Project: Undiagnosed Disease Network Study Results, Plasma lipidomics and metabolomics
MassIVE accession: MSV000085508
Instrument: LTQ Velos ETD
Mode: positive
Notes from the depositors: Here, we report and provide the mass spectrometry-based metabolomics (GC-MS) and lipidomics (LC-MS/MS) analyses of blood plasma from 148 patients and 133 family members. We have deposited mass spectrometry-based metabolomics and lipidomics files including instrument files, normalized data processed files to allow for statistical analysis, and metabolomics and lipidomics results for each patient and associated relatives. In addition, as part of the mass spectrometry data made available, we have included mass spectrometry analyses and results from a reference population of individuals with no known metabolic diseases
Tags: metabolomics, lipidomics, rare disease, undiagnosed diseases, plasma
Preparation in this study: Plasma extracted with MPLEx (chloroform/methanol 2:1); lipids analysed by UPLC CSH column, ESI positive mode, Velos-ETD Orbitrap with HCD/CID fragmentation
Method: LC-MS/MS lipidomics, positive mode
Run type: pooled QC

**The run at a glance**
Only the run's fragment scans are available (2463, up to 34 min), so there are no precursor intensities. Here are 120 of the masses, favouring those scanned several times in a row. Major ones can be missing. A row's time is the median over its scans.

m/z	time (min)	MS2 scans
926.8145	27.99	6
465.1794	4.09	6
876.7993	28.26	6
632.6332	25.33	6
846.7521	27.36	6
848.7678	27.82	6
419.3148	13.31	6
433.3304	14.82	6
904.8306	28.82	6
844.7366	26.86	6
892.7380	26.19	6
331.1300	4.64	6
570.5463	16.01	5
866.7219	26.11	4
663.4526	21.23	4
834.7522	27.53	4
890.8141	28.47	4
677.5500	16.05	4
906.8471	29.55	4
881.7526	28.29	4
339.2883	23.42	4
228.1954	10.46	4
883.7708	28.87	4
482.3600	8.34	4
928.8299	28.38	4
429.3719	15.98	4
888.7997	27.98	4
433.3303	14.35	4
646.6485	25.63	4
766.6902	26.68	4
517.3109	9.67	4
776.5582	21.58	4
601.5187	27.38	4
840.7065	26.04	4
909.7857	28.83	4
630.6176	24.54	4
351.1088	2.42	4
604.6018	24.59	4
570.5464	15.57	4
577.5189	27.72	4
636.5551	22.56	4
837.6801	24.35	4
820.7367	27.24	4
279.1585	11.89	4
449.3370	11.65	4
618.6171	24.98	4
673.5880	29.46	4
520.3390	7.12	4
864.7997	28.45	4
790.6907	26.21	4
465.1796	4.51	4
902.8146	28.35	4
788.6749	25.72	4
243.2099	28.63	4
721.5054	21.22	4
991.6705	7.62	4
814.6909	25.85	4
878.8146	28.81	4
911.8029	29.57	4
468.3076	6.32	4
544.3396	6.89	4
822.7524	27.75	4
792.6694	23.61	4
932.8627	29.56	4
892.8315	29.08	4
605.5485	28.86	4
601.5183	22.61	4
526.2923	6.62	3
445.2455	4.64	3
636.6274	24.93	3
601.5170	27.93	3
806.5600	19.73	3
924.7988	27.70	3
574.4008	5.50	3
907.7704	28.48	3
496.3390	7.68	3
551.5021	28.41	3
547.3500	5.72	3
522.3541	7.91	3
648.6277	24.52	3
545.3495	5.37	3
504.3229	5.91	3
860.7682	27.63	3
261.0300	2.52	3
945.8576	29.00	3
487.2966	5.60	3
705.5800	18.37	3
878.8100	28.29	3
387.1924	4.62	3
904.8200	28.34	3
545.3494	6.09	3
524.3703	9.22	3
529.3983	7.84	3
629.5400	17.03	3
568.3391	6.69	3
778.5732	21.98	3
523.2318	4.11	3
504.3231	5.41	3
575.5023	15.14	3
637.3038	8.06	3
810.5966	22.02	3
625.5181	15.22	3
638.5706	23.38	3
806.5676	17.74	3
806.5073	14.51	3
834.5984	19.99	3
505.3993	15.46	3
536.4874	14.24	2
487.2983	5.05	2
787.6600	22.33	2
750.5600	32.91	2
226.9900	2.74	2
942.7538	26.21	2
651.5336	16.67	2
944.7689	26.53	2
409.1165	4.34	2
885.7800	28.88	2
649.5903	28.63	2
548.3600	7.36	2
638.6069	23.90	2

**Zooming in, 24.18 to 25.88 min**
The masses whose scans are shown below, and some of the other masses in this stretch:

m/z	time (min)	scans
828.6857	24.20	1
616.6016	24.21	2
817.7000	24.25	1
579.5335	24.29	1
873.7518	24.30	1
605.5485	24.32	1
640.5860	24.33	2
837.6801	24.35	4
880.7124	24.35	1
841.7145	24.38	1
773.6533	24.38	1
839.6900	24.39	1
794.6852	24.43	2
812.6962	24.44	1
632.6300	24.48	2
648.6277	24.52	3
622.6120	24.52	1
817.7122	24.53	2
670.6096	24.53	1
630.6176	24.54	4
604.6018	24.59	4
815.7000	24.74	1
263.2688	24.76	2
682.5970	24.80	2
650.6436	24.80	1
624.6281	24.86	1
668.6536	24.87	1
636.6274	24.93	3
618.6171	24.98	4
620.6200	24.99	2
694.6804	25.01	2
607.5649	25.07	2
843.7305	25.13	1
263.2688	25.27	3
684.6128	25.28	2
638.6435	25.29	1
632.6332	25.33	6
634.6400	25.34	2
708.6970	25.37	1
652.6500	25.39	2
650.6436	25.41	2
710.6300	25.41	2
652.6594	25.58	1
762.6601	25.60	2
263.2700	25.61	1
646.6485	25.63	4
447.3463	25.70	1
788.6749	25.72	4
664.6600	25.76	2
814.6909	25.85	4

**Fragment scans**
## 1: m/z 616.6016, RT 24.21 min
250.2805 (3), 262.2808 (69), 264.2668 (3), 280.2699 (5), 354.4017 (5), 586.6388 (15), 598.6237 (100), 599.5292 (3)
Reads as inorganic or metal-containing ion.

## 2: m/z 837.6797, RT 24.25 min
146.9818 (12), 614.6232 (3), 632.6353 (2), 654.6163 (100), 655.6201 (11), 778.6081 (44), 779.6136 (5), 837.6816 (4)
Probably SM 42:1;O2, C47H95N2O6P, as [M+Na]+.
Peak formulas, by exact mass: 146.9818 C2H5NaO4P+; 778.6081 C44H86NNaO6P+ (loss of C3H9N); 837.6816 C47H95N2NaO6P+ (precursor)

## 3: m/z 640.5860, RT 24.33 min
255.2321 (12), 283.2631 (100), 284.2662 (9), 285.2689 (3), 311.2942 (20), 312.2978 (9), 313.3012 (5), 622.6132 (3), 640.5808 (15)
Best ion formula, uncertain: C39H78NO5+.
Peak formulas, by exact mass: 255.2321 C16H31O2+; 283.2631 C18H35O2+; 311.2942 C20H39O2+; 640.5808 C39H78NO5+ (precursor)

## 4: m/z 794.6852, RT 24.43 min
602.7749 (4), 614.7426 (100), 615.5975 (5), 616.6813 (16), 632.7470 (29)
The ion is C48H92NO7+. This scan alone may not settle the call. Much of the strong signal is not assigned to this ion.

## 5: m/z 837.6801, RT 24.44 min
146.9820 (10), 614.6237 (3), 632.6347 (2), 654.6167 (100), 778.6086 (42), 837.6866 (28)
Probably SM 42:1;O2, C47H95N2O6P, as [M+Na]+.
Peak formulas, by exact mass: 146.9820 C2H5NaO4P+; 778.6086 C44H86NNaO6P+ (loss of C3H9N); 837.6866 C47H95N2NaO6P+ (precursor)

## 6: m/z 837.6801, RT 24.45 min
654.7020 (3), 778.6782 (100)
Best ion formula, uncertain: C47H95N2NaO6P+. This ion alone may not settle the call.

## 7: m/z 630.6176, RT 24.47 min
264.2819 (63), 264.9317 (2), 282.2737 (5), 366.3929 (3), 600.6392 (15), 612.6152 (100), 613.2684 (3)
Best ion formula, uncertain: C42H80NO2+. This scan alone may not settle the call.

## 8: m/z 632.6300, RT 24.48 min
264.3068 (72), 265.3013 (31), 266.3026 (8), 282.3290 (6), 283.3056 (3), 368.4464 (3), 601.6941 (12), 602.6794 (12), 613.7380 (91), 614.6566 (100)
Reads as inorganic or metal-containing ion.

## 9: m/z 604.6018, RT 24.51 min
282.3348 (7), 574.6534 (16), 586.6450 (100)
The ion is C40H78NO2+. This scan alone may not settle the call. Much of the strong signal is not assigned to this ion.

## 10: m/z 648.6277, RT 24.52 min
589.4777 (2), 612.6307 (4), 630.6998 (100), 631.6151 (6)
The ion is C42H82NO3+. This scan alone may not settle the call. Much of the strong signal is not assigned to this ion.

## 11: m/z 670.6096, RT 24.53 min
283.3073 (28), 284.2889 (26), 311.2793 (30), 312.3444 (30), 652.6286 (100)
Best ion formula, uncertain: C42H81NNaO3+. This ion alone may not settle the call.

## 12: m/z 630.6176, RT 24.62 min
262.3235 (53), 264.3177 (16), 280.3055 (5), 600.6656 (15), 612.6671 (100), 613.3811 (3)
The ion is C42H80NO2+. This scan alone may not settle the call. Much of the strong signal is not assigned to this ion.

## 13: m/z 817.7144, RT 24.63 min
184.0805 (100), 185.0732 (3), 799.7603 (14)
The ion is C47H98N2O6P+. This scan alone may not settle the call.

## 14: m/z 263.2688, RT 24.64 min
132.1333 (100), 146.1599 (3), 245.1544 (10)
Best ion formula, uncertain: C14H35N2O2+. This scan alone may not settle the call.

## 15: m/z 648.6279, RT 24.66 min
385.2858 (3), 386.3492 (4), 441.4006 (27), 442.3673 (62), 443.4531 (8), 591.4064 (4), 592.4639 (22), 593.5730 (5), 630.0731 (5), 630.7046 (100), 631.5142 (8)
Best ion formula, uncertain: C42H82NO3+. This scan alone may not settle the call.

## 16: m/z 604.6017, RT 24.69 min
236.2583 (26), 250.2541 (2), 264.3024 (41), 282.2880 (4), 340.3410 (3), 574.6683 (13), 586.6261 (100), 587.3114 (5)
The ion is C40H78NO2+. This scan alone may not settle the call. Much of the strong signal is not assigned to this ion.

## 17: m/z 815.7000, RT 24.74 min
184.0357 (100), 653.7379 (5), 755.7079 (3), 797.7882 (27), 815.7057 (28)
Best ion formula, uncertain: C47H96N2O6P+.

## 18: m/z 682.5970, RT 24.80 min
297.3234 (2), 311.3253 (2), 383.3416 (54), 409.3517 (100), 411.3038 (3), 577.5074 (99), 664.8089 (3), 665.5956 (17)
The ion is C41H80NO6+. This scan alone may not settle the call.

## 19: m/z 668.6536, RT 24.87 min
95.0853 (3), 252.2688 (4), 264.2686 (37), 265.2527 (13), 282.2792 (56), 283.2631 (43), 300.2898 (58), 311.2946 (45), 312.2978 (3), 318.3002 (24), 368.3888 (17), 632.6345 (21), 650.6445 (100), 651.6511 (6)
Probably Cer 42:0;O3, C42H85NO4, as [M+H]+.
Peak formulas, by exact mass: 252.2688 C17H34N+; 264.2686 C18H34N+; 265.2527 C18H33O+; 282.2792 C18H36NO+; 283.2631 C18H35O2+; 300.2898 C18H38NO2+; 311.2946 C20H39O2+; 318.3002 C18H40NO3+; 368.3888 C24H50NO+; 632.6345 C42H82NO2+ (loss of 2 H2O); 650.6445 C42H84NO3+ (loss of H2O)

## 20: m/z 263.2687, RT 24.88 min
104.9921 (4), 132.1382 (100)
Best ion formula, uncertain: C14H35N2O2+.
Peak formulas, by exact mass: 132.1382 C7H18NO+

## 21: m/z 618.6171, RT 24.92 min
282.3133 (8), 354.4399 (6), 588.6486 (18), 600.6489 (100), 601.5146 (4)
Reads as inorganic or metal-containing ion.

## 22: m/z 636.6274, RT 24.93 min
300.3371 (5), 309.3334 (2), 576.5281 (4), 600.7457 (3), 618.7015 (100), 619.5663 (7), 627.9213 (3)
The ion is C41H82NO3+. This scan alone may not settle the call. Much of the strong signal is not assigned to this ion.

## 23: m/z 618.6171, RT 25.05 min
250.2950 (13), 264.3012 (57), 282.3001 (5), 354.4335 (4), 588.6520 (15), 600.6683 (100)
The ion is C41H80NO2+. This scan alone may not settle the call. Much of the strong signal is not assigned to this ion.

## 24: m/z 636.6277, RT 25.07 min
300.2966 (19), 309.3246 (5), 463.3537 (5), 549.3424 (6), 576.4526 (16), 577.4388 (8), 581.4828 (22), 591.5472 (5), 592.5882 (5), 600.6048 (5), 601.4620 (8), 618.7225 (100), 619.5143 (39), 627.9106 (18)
Best ion formula, uncertain: C41H82NO3+.

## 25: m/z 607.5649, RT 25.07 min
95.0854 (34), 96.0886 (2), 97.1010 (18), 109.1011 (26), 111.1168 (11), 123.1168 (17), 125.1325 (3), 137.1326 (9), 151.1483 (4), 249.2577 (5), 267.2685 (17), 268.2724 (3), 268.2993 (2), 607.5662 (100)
The ion is C39H75O4+.
Peak formulas, by exact mass: 95.0854 C7H11+; 97.1010 C7H13+; 109.1011 C8H13+; 111.1168 C8H15+; 123.1168 C9H15+; 125.1325 C9H17+; 137.1326 C10H17+; 151.1483 C11H19+; 249.2577 C18H33+; 267.2685 C18H35O+; 607.5662 C39H75O4+ (precursor)

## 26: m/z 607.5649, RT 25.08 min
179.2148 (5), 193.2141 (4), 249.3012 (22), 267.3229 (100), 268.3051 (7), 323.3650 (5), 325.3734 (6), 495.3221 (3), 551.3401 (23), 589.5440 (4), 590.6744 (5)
Best ion formula, uncertain: C39H75O4+. This scan alone may not settle the call.

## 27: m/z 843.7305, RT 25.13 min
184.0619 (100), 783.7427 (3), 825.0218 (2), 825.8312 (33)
Best ion formula, uncertain: C49H100N2O6P+. This scan alone may not settle the call.

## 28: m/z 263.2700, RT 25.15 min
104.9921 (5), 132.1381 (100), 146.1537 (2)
Best ion formula, uncertain: C14H35N2O2+.
Peak formulas, by exact mass: 132.1381 C7H18NO+

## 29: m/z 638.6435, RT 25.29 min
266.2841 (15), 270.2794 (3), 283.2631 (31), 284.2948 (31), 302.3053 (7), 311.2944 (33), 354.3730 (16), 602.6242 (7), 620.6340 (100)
Probably Cer 41:0;O2, C41H83NO3, as [M+H]+.
Peak formulas, by exact mass: 266.2841 C18H36N+; 283.2631 C18H35O2+; 284.2948 C18H38NO+; 302.3053 C18H40NO2+; 311.2944 C20H39O2+; 354.3730 C23H48NO+; 602.6242 C41H80NO+ (loss of 2 H2O); 620.6340 C41H82NO2+ (loss of H2O)

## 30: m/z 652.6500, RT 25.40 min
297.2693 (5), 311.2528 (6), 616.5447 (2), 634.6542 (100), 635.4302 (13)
Best ion formula, uncertain: C42H84NO3+. What was isolated is the M+2 isotope of that ion.

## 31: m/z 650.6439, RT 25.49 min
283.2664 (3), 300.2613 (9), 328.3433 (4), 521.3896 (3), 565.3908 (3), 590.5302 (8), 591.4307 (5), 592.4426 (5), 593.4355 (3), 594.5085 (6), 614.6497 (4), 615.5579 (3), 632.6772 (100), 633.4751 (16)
The ion is C42H84NO3+. This scan alone may not settle the call.

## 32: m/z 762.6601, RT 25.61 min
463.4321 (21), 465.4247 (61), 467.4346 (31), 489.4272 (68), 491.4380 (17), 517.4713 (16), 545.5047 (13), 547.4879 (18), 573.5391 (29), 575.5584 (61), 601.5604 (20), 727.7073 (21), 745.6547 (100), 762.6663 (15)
Best ion formula, uncertain: C47H88NO6+.

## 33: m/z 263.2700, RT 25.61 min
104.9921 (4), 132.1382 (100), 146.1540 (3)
Best ion formula, uncertain: C14H35N2O2+.
Peak formulas, by exact mass: 132.1382 C7H18NO+

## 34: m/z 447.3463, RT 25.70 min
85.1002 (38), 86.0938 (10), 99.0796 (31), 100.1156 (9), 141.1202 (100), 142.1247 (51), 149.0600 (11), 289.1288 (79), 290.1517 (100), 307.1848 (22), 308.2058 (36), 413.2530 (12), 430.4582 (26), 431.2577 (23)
Best ion formula, uncertain: C28H47O4+. Much of the strong signal is not assigned to this ion.

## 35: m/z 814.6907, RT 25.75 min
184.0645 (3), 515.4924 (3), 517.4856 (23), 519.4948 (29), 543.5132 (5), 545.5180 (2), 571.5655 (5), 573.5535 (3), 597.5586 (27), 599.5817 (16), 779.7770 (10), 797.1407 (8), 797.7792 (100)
Best ion formula, uncertain: C51H92NO6+. Much of the strong signal is not assigned to this ion.

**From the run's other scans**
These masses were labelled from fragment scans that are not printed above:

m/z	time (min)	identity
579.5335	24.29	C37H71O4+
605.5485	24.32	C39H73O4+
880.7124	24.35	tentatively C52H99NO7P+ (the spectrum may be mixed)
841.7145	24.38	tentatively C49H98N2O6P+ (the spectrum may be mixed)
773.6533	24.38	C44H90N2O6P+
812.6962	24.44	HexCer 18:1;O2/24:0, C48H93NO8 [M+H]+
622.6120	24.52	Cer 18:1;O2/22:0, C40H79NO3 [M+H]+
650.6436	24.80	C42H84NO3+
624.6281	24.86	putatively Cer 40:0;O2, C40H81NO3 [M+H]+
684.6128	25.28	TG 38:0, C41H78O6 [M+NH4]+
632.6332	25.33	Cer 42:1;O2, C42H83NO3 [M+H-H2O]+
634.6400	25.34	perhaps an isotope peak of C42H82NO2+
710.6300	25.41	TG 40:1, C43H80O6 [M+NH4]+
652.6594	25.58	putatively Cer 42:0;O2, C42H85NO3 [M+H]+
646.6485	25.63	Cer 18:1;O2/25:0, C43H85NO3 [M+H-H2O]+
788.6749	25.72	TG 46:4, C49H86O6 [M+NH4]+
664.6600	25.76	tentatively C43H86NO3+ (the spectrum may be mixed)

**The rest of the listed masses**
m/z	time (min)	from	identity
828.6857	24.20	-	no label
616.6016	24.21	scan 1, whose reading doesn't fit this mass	no label
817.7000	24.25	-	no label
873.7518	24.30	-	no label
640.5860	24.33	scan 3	tentatively C39H78NO5+
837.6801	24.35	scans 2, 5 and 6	likely SM 42:1;O2, C47H95N2O6P [M+Na]+
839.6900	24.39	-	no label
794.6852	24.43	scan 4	probably C48H92NO7+ (the spectrum may be mixed)
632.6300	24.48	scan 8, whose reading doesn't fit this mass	no label
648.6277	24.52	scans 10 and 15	probably C42H82NO3+ (the spectrum may be mixed)
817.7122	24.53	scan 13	probably C47H98N2O6P+
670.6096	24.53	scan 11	tentatively C42H81NNaO3+
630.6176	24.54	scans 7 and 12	tentatively C42H80NO2+
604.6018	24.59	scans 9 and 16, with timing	probably [M+H-H2O]+ of the molecule that gives 622.6120 (Cer 18:1;O2/22:0)
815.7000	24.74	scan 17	tentatively C47H96N2O6P+
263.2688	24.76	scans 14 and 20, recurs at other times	tentatively C14H35N2O2+ (perhaps background, or a peak's tail)
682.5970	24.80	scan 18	probably C41H80NO6+
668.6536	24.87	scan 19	likely Cer 42:0;O3, C42H85NO4 [M+H]+
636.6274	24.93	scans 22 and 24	probably C41H82NO3+ (the spectrum may be mixed)
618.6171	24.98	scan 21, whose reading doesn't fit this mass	no label
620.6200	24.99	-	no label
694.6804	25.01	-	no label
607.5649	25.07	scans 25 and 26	C39H75O4+
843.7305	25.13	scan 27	tentatively C49H100N2O6P+
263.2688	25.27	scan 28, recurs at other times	tentatively C14H35N2O2+ (perhaps background, or a peak's tail)
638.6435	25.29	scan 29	likely Cer 41:0;O2, C41H83NO3 [M+H]+
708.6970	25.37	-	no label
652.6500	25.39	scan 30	perhaps an isotope peak of C42H84NO3+
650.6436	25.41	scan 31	probably C42H84NO3+
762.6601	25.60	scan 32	tentatively C47H88NO6+
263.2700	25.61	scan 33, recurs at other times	tentatively C14H35N2O2+ (perhaps background, or a peak's tail)
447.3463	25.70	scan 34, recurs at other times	tentatively C28H47O4+ (the spectrum may be mixed) (perhaps background, or a peak's tail)
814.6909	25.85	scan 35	tentatively C51H92NO6+ (the spectrum may be mixed)

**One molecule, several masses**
- At 24.52 min, 2 masses probably come from one molecule, Cer 18:1;O2/22:0 (C40H79NO3): 622.6120 [M+H]+ and 604.6018 [M+H-H2O]+.